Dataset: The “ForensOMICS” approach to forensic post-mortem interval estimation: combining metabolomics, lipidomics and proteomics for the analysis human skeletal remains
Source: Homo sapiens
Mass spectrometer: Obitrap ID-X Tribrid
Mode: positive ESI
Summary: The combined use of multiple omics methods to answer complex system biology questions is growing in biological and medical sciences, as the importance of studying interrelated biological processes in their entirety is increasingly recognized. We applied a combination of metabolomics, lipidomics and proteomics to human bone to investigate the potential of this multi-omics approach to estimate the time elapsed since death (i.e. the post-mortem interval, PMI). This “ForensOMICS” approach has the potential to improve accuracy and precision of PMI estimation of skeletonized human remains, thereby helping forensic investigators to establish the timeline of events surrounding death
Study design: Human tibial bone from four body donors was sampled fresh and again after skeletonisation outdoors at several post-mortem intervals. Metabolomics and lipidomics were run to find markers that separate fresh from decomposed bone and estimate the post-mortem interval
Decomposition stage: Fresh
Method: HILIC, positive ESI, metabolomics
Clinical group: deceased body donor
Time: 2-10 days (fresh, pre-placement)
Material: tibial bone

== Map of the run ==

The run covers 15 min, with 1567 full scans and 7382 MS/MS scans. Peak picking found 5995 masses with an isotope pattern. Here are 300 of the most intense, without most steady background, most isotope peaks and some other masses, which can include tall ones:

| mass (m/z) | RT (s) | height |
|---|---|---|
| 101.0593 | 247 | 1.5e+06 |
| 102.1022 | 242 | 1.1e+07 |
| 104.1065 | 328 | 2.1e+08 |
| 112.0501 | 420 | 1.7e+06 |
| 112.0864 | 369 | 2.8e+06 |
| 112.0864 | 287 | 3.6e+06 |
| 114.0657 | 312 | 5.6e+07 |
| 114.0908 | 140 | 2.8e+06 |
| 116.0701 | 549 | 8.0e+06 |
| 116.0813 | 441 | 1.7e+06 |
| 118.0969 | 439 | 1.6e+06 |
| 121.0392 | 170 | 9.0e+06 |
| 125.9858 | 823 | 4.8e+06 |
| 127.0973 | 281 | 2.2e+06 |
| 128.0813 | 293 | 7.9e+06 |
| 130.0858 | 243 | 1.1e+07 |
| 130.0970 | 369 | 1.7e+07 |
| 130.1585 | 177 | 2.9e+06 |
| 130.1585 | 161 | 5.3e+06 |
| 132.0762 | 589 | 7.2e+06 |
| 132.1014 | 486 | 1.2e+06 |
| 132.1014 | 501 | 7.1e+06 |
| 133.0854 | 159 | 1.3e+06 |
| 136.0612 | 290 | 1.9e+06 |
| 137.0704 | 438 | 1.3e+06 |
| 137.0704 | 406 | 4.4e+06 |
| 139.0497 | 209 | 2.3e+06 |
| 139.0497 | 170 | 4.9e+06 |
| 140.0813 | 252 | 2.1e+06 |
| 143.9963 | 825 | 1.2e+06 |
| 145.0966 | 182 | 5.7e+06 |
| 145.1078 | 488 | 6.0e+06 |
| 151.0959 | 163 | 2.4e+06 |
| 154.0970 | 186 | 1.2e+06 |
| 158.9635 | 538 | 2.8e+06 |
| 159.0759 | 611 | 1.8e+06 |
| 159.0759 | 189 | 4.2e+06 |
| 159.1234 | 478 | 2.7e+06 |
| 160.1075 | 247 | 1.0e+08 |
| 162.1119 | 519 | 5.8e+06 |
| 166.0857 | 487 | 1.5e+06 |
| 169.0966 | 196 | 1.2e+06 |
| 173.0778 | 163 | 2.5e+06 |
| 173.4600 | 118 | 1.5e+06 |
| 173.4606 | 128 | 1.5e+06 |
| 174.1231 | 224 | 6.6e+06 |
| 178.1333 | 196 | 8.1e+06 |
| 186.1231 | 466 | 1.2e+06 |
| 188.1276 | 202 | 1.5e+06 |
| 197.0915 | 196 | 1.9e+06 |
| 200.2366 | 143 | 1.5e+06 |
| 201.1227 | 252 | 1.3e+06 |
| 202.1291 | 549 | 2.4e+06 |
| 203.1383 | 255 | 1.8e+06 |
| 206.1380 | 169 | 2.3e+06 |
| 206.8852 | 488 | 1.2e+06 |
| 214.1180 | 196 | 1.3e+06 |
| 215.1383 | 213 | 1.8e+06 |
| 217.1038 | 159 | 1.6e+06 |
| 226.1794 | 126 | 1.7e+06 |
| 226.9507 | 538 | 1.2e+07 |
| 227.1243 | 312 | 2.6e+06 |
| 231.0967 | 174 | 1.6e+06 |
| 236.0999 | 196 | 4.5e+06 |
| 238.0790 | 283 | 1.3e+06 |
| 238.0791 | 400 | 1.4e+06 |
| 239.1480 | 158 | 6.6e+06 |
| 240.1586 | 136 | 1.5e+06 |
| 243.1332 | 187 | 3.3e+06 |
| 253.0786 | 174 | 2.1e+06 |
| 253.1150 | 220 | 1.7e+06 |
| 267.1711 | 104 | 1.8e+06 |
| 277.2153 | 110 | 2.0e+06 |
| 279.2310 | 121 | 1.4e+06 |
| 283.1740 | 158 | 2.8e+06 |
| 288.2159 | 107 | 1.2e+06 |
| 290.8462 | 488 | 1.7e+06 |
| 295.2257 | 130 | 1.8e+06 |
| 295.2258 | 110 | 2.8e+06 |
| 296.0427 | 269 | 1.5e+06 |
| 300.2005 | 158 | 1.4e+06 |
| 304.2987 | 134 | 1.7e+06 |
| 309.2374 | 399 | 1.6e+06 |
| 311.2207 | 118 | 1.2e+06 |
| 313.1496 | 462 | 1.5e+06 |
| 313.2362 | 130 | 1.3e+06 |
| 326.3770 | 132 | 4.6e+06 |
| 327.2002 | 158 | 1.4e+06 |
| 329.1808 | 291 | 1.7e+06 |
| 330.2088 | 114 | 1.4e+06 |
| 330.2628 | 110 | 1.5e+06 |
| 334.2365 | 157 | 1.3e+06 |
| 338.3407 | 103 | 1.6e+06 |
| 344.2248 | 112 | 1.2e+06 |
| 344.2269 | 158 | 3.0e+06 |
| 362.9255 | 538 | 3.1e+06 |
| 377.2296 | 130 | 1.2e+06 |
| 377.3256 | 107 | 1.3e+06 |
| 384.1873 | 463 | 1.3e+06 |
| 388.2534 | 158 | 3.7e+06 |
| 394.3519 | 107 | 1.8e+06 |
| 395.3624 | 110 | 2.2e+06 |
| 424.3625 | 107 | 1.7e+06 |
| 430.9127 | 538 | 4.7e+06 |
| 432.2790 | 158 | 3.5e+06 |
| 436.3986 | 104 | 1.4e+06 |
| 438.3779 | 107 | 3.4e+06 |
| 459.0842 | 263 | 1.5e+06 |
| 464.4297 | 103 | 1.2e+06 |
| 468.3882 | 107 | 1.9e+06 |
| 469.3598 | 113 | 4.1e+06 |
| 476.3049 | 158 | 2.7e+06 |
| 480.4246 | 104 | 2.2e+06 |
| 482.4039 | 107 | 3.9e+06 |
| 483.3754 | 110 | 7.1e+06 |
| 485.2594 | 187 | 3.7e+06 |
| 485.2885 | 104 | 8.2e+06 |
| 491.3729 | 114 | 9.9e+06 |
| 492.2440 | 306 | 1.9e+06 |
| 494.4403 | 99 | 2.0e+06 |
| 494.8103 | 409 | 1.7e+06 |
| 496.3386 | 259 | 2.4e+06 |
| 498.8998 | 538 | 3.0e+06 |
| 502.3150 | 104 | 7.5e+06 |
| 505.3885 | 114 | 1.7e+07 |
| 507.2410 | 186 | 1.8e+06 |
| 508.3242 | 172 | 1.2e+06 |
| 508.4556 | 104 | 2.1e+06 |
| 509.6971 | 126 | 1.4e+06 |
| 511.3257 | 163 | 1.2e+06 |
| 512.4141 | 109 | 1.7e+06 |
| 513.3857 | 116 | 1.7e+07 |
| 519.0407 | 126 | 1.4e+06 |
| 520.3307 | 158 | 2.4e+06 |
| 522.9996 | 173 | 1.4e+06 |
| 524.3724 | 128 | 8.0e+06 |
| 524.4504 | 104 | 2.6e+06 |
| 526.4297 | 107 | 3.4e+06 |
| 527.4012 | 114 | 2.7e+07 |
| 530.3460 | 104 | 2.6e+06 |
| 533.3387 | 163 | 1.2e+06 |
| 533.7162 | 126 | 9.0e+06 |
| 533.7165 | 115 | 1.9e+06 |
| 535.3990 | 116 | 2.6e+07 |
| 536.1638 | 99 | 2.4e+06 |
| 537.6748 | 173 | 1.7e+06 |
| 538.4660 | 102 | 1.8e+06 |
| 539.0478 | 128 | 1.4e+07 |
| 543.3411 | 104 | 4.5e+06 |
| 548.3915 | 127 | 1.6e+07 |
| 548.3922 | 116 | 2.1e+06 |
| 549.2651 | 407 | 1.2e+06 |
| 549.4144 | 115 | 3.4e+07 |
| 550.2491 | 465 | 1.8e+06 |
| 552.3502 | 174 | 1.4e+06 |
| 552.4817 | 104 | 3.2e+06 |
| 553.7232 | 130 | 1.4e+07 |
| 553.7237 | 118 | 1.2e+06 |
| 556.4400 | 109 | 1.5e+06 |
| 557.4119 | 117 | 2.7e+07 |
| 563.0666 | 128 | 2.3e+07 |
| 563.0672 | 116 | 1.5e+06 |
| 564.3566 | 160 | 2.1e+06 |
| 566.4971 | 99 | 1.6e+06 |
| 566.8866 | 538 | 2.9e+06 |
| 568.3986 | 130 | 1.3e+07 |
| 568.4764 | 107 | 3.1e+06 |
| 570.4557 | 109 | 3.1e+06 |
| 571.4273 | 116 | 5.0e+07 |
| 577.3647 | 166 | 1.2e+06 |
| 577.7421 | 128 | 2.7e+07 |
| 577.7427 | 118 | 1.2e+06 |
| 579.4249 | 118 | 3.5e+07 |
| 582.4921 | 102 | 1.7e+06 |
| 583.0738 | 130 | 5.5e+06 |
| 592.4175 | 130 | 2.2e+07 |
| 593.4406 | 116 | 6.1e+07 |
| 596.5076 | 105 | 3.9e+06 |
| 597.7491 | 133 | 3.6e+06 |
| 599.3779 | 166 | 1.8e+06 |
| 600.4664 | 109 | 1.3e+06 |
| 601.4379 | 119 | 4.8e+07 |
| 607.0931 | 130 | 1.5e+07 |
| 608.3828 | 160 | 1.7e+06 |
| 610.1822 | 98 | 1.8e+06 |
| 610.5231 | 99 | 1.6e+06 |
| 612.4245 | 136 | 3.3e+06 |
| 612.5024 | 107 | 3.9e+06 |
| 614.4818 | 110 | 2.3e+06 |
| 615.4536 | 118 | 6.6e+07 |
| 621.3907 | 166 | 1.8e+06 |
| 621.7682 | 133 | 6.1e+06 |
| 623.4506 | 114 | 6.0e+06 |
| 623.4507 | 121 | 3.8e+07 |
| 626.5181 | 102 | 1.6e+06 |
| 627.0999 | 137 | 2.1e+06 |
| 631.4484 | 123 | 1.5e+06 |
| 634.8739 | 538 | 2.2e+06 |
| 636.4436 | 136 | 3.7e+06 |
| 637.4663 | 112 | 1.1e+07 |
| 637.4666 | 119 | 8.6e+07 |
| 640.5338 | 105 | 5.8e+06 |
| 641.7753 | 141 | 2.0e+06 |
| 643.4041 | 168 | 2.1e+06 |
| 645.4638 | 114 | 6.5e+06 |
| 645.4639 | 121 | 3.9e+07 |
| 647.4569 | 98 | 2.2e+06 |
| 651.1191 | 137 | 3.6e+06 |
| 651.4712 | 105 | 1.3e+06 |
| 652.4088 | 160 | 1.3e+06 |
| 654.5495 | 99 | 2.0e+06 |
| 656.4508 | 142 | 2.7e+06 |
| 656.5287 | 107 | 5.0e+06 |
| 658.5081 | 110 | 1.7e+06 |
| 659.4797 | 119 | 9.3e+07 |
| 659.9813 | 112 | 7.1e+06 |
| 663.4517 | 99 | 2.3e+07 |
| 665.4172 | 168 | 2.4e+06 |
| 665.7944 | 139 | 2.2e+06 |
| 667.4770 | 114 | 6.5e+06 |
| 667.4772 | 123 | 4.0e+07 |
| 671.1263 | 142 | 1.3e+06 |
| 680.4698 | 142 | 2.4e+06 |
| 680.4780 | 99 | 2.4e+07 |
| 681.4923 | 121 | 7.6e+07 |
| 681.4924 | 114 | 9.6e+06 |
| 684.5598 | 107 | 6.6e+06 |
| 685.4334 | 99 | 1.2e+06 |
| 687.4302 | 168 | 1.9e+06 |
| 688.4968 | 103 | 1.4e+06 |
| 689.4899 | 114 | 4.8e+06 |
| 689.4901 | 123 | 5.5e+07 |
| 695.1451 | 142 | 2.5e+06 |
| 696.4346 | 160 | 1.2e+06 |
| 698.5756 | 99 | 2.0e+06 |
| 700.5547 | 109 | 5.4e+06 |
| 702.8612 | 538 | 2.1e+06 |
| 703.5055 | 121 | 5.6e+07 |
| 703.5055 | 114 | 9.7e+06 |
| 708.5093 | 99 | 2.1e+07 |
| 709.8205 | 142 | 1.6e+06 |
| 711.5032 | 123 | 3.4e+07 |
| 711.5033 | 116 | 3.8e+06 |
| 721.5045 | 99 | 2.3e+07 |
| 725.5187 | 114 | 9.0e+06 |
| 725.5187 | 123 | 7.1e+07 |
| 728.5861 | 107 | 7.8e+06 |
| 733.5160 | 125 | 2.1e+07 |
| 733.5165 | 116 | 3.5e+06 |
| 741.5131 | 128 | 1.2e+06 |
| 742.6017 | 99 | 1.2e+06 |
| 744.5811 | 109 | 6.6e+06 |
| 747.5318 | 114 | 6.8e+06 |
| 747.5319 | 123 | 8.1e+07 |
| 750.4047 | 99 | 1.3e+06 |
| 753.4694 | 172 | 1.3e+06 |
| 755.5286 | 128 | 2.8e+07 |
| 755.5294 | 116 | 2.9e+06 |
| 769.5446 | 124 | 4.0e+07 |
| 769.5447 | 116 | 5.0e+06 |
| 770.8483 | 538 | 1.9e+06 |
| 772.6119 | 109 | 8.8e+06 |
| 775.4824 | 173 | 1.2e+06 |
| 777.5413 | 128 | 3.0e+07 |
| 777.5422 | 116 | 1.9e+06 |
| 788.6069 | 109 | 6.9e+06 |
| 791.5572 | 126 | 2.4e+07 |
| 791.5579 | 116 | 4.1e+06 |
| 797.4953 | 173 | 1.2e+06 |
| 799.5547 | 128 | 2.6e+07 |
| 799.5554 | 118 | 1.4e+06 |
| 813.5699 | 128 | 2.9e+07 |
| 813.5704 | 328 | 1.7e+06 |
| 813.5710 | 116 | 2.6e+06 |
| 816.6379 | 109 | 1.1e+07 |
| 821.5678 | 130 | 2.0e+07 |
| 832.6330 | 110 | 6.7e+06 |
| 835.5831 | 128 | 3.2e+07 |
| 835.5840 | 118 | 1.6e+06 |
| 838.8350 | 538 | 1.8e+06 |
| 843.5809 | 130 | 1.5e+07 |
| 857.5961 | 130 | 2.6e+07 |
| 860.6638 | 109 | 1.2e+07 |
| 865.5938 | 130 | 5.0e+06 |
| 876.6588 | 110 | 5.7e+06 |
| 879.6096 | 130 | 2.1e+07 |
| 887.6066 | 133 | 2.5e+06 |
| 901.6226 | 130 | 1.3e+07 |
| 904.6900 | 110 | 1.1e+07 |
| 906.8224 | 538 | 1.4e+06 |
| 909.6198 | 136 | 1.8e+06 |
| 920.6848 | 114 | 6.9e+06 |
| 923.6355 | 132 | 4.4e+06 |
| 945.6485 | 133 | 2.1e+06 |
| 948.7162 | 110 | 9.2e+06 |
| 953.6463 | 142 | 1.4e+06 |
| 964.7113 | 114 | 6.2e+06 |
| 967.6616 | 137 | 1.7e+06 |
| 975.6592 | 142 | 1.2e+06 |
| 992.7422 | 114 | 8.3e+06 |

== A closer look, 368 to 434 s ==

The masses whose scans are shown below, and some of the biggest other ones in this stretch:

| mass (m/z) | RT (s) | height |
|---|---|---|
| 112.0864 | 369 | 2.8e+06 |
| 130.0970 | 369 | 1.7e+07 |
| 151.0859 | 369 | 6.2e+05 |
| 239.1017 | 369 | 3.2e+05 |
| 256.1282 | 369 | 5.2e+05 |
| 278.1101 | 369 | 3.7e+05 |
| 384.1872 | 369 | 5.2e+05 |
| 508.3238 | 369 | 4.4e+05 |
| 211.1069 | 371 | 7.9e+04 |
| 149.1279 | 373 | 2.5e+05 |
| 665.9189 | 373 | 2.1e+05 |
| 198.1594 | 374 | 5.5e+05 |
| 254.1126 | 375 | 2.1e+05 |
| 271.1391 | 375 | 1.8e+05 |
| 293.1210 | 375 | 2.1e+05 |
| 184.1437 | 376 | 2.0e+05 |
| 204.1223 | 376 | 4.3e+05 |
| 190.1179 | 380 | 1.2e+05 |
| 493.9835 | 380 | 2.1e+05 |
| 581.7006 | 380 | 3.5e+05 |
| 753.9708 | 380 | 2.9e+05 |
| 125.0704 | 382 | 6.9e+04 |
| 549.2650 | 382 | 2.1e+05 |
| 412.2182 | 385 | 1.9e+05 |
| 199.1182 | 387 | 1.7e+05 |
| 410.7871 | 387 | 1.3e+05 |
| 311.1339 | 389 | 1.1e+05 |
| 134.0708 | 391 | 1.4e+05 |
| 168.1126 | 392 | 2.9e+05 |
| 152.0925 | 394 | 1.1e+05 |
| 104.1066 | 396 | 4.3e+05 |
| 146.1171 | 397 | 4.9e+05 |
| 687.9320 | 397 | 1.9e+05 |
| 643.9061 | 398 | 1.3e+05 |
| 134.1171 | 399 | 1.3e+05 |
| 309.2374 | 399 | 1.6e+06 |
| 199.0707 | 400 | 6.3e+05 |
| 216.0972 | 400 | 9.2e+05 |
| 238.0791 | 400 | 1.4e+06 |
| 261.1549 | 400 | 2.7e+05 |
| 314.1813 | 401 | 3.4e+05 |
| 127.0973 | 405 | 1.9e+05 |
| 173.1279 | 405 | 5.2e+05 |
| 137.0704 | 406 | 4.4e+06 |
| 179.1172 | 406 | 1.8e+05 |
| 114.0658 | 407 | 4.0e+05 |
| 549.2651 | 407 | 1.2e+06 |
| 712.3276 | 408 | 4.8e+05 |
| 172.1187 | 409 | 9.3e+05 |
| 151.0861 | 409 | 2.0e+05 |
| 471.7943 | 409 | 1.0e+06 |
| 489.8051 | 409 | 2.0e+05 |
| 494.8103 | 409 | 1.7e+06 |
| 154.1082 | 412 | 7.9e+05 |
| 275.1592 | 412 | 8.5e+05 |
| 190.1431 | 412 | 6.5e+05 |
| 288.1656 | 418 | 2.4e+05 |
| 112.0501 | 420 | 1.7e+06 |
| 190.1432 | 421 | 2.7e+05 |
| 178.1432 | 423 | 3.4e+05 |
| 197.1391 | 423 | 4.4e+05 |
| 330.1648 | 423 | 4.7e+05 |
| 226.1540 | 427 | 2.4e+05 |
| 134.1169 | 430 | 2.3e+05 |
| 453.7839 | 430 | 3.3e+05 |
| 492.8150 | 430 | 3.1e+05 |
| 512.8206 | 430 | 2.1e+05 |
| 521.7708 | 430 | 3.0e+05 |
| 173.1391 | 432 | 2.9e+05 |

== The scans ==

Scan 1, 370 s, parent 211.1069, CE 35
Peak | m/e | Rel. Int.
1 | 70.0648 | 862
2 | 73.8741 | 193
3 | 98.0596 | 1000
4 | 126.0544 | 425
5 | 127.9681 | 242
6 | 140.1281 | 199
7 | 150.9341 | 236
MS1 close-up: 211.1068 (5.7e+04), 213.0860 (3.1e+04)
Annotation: Ion formula C10H15N2O3+; adduct and structure open.
Peak formulas, by exact mass:
- 126.0544 C6H8NO2+ (C4H7NO lost)
- 98.0596 C5H8NO+
- 70.0648 C4H8N+
Chance of each structure:
- Cyclic-Pro-hyp, O=C1C2CC(O)CN2C(=O)C2CCCN12 as [M+H]+ 0.08
- 1-[2-(furan-2-yl)-2-oxoethyl]pyrrolidin-2-one, O=C(CN1CCCC1=O)c1ccco1 as [M+NH4]+ 0.05
- none of these 0.87

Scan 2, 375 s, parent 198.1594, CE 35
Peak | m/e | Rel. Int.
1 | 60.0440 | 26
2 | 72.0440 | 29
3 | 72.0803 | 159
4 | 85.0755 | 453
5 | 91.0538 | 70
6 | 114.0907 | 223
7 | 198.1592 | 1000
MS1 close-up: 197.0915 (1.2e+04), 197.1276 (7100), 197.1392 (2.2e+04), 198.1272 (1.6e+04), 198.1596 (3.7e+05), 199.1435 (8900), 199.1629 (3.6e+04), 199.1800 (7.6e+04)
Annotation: Ion formula C10H20N3O+; adduct and structure open.
Peak formulas, by exact mass:
- 198.1592 C10H20N3O+ (precursor)
- 114.0907 C6H12NO+ (C4H8N2 lost)
- 91.0538 C7H7+
- 85.0755 C4H9N2+
- 72.0803 C4H10N+
- 72.0440 C3H6NO+
- 60.0440 C2H6NO+

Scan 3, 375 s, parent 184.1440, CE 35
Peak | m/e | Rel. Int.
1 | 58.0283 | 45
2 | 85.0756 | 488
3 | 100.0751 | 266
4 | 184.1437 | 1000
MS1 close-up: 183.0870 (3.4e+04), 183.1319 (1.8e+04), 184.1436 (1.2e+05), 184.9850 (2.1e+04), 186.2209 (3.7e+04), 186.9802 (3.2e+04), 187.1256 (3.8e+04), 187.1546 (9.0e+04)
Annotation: Ion formula C9H18N3O+; adduct and structure open.
Peak formulas, by exact mass:
- 184.1437 C9H18N3O+ (precursor)
- 100.0751 C5H10NO+ (C4H8N2 lost)
- 85.0756 C4H9N2+ (C5H9NO lost)
- 58.0283 C2H4NO+

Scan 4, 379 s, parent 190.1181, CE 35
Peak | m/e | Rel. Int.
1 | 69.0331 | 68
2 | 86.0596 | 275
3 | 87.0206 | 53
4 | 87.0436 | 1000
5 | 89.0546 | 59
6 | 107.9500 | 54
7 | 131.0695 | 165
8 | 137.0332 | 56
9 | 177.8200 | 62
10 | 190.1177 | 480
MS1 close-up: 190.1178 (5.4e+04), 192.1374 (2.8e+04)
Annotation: Ion C7H16N3O3+, likely [M+H]+ of C7H15N3O3; structure open.
Peak formulas, by exact mass:
- 190.1177 C7H16N3O3+ (precursor)
- 131.0695 C6H11O3+ (CH5N3 lost)
- 87.0436 C4H7O2+
- 86.0596 C4H8NO+
- 69.0331 C4H5O+
Chance of each structure for C7H15N3O3 [M+H]+:
- N=C(N)NCCCC(=O)OCCO (in silico) 0.15
- none of these 0.85

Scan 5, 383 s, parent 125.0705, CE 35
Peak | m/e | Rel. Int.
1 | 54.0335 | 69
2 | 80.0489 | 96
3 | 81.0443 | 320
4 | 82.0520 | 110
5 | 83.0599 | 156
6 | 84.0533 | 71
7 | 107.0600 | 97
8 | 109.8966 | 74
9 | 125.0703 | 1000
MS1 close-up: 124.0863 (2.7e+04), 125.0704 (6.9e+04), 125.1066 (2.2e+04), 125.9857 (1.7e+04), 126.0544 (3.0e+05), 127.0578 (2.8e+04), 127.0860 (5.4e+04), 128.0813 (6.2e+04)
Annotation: Ion formula C6H9N2O+; adduct and structure open.
Peak formulas, by exact mass:
- 125.0703 C6H9N2O+ (precursor)
- 107.0600 C6H7N2+ (H2O lost)
- 83.0599 C4H7N2+ (C2H2O lost)
- 81.0443 C4H5N2+ (C2H4O lost)
- 80.0489 C5H6N+ (CH3NO lost)
- 54.0335 C3H4N+ (C3H5NO lost)

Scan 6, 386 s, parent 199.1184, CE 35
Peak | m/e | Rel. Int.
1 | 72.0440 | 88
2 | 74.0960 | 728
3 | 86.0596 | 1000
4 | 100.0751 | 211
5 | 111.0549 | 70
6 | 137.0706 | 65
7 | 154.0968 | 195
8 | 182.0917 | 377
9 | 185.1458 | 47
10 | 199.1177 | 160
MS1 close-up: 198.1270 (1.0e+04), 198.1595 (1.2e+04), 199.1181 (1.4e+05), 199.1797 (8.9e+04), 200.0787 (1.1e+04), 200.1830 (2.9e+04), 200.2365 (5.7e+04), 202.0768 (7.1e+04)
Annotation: Ion formula C8H15N4O2+; adduct and structure open.
Peak formulas, by exact mass:
- 199.1177 C8H15N4O2+ (precursor)
- 182.0917 C8H12N3O2+ (NH3 lost)
- 154.0968 C7H12N3O+ (CH3NO lost)
- 137.0706 C7H9N2O+ (CH6N2O lost)
- 111.0549 C5H7N2O+ (C3H8N2O lost)
- 100.0751 C5H10NO+ (C3H5N3O lost)
- 86.0596 C4H8NO+
- 74.0960 C4H12N+
- 72.0440 C3H6NO+

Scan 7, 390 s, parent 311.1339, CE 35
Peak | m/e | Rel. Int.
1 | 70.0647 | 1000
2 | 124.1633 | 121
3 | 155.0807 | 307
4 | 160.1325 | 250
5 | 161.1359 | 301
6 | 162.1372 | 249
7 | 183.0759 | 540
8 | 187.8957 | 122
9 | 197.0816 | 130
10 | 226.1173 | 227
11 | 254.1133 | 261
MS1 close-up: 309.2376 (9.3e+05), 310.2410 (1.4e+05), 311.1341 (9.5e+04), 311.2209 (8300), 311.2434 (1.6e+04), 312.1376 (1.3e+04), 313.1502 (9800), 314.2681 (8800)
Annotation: Ion formula C13H19N4O5+; adduct and structure open.
Peak formulas, by exact mass:
- 226.1173 C10H16N3O3+ (C3H3NO2 lost)
- 197.0816 C11H9N4+
- 183.0759 C8H11N2O3+
- 155.0807 C7H11N2O2+
- 70.0647 C4H8N+

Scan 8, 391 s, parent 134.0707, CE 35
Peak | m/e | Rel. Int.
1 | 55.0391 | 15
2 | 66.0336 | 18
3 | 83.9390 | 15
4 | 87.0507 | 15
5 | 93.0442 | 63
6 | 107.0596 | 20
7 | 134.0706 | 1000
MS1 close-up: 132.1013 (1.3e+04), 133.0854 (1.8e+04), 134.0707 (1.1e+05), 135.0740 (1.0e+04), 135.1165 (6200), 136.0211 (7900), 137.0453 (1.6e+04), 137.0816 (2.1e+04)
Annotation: Ion formula C7H8N3+; adduct and structure open.
Peak formulas, by exact mass:
- 134.0706 C7H8N3+ (precursor)
- 107.0596 C6H7N2+ (HCN lost)
- 93.0442 C5H5N2+ (C2H3N lost)
- 66.0336 C4H4N+ (C3H4N2 lost)

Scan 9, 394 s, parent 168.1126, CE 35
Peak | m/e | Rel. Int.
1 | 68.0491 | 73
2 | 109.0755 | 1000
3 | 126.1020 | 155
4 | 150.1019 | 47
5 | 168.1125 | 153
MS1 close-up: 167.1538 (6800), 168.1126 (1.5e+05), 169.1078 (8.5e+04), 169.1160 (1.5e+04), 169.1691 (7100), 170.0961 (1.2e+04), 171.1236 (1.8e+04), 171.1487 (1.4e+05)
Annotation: Ion C8H14N3O+, likely [M+H]+ of C8H13N3O; structure open.
Peak formulas, by exact mass:
- 168.1125 C8H14N3O+ (precursor)
- 150.1019 C8H12N3+ (H2O lost)
- 126.1020 C6H12N3+ (C2H2O lost)
- 109.0755 C6H9N2+ (C2H5NO lost)
- 68.0491 C4H6N+
Chance of each structure for C8H13N3O [M+H]+:
- N-[2-(1-methylimidazol-4-yl)ethyl]acetamide, CC(=O)NCCc1cn(C)cn1 0.17
- CC(=O)N(C)CCc1c[nH]cn1 (in silico) 0.12
- N-[2-(2-methyl-1H-imidazol-5-yl)ethyl]acetamide, CC(=O)NCCc1cnc(C)[nH]1 0.09
- none of these 0.62

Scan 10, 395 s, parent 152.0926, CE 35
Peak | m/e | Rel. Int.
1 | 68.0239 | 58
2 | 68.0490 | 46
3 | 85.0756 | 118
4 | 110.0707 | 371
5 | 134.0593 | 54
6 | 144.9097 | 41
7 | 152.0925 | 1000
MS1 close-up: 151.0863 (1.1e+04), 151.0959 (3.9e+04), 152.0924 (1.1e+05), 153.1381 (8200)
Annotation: Ion C6H10N5+, likely [M+H]+ of C6H9N5; structure open.
Peak formulas, by exact mass:
- 152.0925 C6H10N5+ (precursor)
- 110.0707 C5H8N3+ (CH2N2 lost)
- 85.0756 C4H9N2+ (C2HN3 lost)
- 68.0490 C4H6N+ (C2H4N4 lost)
Chance of each structure for C6H9N5 [M+H]+:
- 6-cyclopropyl-1,3,5-triazine-2,4-diamine, Nc1nc(N)nc(C2CC2)n1 0.07
- 6-prop-1-en-2-yl-1,3,5-triazine-2,4-diamine, C=C(C)c1nc(N)nc(N)n1 0.06
- N=c1nc(N)nc2n1CCC2 (in silico) 0.03
- none of these 0.84

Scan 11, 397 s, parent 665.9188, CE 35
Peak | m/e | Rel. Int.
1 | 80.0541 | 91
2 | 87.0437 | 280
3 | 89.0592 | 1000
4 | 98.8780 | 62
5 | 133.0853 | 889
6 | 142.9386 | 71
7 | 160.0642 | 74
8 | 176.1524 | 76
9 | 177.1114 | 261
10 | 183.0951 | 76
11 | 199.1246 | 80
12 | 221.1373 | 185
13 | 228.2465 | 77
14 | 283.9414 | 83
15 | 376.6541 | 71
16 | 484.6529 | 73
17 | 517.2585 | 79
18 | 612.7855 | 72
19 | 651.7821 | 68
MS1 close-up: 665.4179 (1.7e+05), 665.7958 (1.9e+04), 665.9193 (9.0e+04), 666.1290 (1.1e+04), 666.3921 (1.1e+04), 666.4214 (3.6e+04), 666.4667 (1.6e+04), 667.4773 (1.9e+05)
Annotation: No annotation. The spectrum may be mixed.

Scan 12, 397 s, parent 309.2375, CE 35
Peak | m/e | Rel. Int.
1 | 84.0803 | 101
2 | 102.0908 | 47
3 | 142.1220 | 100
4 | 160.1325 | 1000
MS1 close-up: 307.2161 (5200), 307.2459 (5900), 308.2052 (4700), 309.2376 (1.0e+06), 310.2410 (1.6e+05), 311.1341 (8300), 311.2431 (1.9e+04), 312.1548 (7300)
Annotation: Ion C14H33N2O5+, likely [M+H]+ of C14H32N2O5; structure open. Likely class: Organonitrogen compounds.
Peak formulas, by exact mass:
- 160.1325 C8H18NO2+
- 142.1220 C8H16NO+
- 102.0908 C5H12NO+
- 84.0803 C5H10N+
Chance of each structure for C14H32N2O5 [M+H]+:
- CC(O)CN(CC[N+]([O-])(CC(C)O)CC(C)O)CC(C)O (in silico) 0.12
- CC(O)CN(CCN(CC(C)O)CC(O)CO)CC(C)O (in silico) 0.06
- none of these 0.82

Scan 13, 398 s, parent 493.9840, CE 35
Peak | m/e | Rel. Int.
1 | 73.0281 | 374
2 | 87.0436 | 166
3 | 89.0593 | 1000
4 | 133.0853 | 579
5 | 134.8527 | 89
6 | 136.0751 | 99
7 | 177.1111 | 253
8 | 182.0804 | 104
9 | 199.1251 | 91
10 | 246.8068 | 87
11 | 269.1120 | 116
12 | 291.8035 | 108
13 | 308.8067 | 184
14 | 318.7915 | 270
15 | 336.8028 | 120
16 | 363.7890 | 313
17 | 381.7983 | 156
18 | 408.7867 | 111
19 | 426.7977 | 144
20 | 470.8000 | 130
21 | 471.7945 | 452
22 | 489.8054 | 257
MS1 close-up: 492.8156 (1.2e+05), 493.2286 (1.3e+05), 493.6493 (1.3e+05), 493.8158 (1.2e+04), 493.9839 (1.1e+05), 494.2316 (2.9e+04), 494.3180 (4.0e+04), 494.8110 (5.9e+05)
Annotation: No annotation. The spectrum may be mixed.

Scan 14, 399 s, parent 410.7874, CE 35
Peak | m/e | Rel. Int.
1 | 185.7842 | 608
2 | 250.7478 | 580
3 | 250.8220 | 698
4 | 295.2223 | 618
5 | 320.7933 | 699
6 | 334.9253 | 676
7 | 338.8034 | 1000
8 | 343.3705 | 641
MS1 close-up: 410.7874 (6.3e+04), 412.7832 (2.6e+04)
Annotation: Reads as inorganic or metal-containing ion.

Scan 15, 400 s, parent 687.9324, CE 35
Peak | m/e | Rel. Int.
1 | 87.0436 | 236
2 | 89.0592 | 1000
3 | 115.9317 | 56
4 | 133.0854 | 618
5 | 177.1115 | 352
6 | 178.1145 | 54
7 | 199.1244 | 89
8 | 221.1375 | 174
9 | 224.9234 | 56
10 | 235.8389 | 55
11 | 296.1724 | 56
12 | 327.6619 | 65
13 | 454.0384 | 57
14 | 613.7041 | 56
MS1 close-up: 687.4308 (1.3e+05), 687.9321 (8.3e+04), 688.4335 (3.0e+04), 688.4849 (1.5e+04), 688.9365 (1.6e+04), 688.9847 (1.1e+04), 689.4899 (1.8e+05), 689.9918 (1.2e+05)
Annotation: Unassigned. The spectrum may be mixed.

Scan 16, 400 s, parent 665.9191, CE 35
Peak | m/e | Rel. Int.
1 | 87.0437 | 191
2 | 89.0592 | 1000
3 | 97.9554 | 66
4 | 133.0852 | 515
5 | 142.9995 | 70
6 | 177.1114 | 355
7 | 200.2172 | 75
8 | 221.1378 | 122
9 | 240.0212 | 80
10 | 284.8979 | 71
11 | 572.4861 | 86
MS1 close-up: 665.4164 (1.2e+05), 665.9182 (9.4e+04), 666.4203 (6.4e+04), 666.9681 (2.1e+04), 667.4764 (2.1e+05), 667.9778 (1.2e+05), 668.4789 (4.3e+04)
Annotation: No confident match or formula. The spectrum may be mixed.

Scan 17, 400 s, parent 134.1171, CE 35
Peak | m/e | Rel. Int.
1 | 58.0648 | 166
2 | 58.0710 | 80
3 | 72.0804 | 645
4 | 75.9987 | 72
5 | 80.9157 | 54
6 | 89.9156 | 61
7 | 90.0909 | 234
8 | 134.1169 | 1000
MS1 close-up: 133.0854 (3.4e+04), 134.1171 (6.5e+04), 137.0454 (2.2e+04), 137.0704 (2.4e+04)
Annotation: Ion formula C6H16NO2+; adduct and structure open. Likely class: Organonitrogen compounds.
Peak formulas, by exact mass:
- 134.1169 C6H16NO2+ (precursor)
- 90.0909 C4H12NO+ (C2H4O lost)
- 72.0804 C4H10N+ (C2H6O2 lost)
- 58.0648 C3H8N+ (C3H8O2 lost)
Chance of each structure:
- bis(2-hydroxyethyl)-dimethylazanium, C[N+](C)(CCO)CCO as [M]+ 0.46
- Ethyl diethanolamine, CCN(CCO)CCO as [M+H]+ 0.03
- none of these 0.51

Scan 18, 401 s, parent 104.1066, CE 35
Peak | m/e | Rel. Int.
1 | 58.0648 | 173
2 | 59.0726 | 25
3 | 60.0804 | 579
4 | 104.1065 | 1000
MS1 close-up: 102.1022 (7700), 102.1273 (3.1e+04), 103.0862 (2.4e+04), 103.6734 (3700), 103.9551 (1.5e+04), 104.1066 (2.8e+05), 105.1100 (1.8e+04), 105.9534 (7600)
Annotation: Tentatively Choline, C[N+](C)(C)CCO (C5H14NO, [M]+). Likely class: Organonitrogen compounds.
Peak formulas, by exact mass:
- 104.1065 C5H14NO+ (precursor)
- 60.0804 C3H10N+ (C2H4O lost)
- 58.0648 C3H8N+ (C2H6O lost)
Chance of each structure for C5H14NO [M]+:
- Choline, C[N+](C)(C)CCO 0.58
- none of these 0.42

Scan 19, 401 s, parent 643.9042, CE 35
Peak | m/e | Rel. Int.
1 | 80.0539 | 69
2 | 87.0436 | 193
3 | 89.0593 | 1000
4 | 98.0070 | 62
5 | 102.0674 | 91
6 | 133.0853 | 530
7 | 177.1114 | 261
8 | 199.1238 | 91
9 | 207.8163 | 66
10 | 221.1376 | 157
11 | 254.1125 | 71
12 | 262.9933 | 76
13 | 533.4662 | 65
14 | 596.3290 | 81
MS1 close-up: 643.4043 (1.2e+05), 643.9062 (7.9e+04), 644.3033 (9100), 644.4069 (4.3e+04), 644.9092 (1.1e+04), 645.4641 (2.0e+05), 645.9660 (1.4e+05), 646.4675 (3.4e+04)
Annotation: Not annotated. The spectrum may be mixed.

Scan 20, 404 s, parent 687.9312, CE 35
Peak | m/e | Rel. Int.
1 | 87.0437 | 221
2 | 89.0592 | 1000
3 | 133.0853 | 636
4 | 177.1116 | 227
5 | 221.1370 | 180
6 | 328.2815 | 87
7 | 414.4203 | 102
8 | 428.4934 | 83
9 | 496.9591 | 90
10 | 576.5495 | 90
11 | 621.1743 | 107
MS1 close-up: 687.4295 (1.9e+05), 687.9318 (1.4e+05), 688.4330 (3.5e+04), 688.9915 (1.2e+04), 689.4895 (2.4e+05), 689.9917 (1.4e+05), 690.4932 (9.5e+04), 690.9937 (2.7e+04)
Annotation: No annotation. The spectrum may be mixed.

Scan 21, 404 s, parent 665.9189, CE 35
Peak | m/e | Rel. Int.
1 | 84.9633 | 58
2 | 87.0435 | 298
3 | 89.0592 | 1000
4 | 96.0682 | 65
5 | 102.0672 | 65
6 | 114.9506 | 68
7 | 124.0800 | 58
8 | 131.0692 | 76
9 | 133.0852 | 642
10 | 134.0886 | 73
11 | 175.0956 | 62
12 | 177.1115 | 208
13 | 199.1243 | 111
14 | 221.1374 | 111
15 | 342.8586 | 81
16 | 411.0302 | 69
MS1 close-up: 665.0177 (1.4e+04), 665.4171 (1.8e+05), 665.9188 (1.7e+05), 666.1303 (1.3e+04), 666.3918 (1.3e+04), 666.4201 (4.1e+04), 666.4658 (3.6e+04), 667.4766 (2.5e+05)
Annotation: Unknown. The spectrum may be mixed.

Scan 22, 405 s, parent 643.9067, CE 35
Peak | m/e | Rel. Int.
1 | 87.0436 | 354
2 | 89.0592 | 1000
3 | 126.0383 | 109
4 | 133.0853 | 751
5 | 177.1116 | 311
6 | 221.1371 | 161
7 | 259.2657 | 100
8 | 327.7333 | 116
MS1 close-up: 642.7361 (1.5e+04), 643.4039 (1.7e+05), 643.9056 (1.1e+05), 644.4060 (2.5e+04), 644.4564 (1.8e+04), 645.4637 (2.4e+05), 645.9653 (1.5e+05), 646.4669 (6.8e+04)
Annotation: Unknown. The spectrum may be mixed.

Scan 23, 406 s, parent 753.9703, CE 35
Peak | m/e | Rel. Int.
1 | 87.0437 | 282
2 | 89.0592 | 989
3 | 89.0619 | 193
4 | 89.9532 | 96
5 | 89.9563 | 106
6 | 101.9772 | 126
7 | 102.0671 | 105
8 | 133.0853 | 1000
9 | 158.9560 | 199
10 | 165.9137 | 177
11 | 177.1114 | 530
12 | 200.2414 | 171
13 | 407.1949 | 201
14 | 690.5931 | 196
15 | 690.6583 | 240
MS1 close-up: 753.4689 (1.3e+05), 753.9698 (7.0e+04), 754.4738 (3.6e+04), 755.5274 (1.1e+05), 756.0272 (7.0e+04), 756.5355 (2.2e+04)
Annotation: No confident match or formula. The spectrum may be mixed.

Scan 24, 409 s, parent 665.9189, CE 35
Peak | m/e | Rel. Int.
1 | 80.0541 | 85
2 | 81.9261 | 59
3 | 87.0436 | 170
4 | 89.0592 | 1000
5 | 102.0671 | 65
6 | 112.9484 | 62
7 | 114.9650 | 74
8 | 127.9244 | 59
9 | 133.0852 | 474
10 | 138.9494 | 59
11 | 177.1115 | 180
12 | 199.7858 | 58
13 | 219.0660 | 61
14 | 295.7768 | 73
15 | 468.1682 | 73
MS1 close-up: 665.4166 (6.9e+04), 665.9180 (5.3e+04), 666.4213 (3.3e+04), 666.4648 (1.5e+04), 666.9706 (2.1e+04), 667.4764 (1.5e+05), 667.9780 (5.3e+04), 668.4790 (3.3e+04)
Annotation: Unknown. The spectrum may be mixed.

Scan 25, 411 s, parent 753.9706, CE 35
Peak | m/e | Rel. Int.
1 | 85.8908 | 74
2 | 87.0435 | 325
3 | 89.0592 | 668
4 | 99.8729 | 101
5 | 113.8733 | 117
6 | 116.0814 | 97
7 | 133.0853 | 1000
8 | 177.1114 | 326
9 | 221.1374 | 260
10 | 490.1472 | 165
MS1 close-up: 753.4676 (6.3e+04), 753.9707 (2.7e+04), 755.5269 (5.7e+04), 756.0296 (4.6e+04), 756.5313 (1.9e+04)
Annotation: No confident match or formula. The spectrum may be mixed.

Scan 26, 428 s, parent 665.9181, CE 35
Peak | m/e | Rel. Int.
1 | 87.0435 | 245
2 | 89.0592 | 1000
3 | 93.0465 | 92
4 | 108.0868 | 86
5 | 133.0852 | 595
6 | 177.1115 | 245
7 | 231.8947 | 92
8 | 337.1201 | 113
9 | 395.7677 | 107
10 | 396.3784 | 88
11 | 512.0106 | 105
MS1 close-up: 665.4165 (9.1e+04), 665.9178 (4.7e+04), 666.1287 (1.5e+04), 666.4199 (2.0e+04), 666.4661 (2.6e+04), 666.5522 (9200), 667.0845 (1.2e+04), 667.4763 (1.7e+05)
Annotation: No confident match or formula. The spectrum may be mixed.

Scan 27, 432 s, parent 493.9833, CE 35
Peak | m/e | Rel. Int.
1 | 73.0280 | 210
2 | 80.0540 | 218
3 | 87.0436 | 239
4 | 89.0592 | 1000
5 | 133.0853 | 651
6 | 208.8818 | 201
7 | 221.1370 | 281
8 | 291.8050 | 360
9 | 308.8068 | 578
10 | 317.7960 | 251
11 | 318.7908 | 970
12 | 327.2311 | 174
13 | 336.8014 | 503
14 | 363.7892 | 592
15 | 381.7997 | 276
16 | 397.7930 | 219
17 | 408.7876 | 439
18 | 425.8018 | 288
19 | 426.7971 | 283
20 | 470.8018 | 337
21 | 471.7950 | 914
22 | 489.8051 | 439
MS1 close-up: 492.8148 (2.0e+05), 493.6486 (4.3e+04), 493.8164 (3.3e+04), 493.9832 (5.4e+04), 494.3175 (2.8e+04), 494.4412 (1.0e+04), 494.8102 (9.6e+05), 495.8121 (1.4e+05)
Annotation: Not annotated. The spectrum may be mixed.

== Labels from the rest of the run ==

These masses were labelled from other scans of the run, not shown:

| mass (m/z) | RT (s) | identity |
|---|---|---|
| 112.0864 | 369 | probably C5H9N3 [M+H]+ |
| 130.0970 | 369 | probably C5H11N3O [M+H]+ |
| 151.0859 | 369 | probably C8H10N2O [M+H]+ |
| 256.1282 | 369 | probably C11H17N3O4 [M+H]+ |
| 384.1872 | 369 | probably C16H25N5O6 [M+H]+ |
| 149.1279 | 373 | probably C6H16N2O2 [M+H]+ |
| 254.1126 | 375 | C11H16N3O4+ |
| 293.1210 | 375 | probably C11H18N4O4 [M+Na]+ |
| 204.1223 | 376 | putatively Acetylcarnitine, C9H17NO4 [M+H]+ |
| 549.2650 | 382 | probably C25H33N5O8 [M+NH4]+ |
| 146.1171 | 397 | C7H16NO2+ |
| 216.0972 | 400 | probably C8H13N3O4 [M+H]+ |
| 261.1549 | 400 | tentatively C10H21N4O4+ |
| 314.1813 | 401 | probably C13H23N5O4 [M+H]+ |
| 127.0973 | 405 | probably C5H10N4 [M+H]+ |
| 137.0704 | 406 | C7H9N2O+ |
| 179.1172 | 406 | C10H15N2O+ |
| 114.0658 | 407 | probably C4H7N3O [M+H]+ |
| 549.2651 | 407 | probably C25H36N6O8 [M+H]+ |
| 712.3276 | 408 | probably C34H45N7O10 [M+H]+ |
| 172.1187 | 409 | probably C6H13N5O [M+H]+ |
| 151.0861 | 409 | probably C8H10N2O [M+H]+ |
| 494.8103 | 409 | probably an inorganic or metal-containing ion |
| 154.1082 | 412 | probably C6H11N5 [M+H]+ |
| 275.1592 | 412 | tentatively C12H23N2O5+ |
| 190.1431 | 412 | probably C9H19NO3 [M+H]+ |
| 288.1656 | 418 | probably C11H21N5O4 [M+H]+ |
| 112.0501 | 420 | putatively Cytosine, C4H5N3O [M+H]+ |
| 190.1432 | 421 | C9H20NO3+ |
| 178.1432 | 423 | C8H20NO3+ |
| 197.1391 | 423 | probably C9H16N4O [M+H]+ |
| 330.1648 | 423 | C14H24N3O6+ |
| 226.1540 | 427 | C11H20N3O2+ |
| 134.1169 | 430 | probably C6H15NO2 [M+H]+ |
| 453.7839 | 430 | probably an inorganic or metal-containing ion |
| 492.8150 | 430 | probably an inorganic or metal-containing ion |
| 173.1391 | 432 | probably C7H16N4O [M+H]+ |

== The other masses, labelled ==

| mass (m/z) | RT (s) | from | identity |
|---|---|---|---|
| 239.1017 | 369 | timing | probably [M+H-NH3]+ of the molecule that gives 256.1282 (C11H17N3O4) |
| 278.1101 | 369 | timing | probably [M+Na]+ of the molecule that gives 256.1282 (C11H17N3O4) |
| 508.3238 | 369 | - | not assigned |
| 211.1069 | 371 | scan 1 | C10H15N2O3+ |
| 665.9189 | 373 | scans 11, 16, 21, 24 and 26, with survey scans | probably an isotope peak of 665.4172 |
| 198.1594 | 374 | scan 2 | C10H20N3O+ |
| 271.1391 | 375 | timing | probably [M+H]+ of the molecule that gives 293.1210 (C11H18N4O4) |
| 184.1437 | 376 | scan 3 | C9H18N3O+ |
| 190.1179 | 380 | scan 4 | probably C7H15N3O3 [M+H]+ |
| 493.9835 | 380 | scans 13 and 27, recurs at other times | not assigned (perhaps background, or a peak's tail) |
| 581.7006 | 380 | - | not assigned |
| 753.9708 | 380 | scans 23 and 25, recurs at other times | not assigned (perhaps background, or a peak's tail) |
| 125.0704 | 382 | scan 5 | C6H9N2O+ |
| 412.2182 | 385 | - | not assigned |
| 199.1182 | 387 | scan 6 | C8H15N4O2+ |
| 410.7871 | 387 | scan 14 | probably an inorganic or metal-containing ion |
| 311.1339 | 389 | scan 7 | C13H19N4O5+ |
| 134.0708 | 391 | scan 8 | C7H8N3+ |
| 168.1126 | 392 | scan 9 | probably C8H13N3O [M+H]+ |
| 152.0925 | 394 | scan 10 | probably C6H9N5 [M+H]+ |
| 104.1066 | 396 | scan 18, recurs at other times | tentatively Choline, C5H14NO [M]+ (perhaps background, or a peak's tail) |
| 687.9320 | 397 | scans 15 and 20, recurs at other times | not assigned (perhaps background, or a peak's tail) |
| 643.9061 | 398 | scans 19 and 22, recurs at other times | not assigned (perhaps background, or a peak's tail) |
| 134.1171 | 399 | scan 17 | C6H16NO2+ |
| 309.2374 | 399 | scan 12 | probably C14H32N2O5 [M+H]+ |
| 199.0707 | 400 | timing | probably [M+H-NH3]+ of the molecule that gives 216.0972 (C8H13N3O4) |
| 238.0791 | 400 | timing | probably [M+Na]+ of the molecule that gives 216.0972 (C8H13N3O4) |
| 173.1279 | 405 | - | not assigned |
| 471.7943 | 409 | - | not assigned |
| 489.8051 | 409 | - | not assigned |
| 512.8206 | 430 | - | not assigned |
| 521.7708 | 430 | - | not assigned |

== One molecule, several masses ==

- At 369 s, 3 masses probably come from one molecule, C11H17N3O4: 256.1282 [M+H]+, 278.1101 [M+Na]+ and 239.1017 [M+H-NH3]+.
- At 375 s, 2 masses probably come from one molecule, C11H18N4O4: 293.1210 [M+Na]+ and 271.1391 [M+H]+.
- At 400 s, 3 masses probably come from one molecule, C8H13N3O4: 216.0972 [M+H]+, 238.0791 [M+Na]+ and 199.0707 [M+H-NH3]+.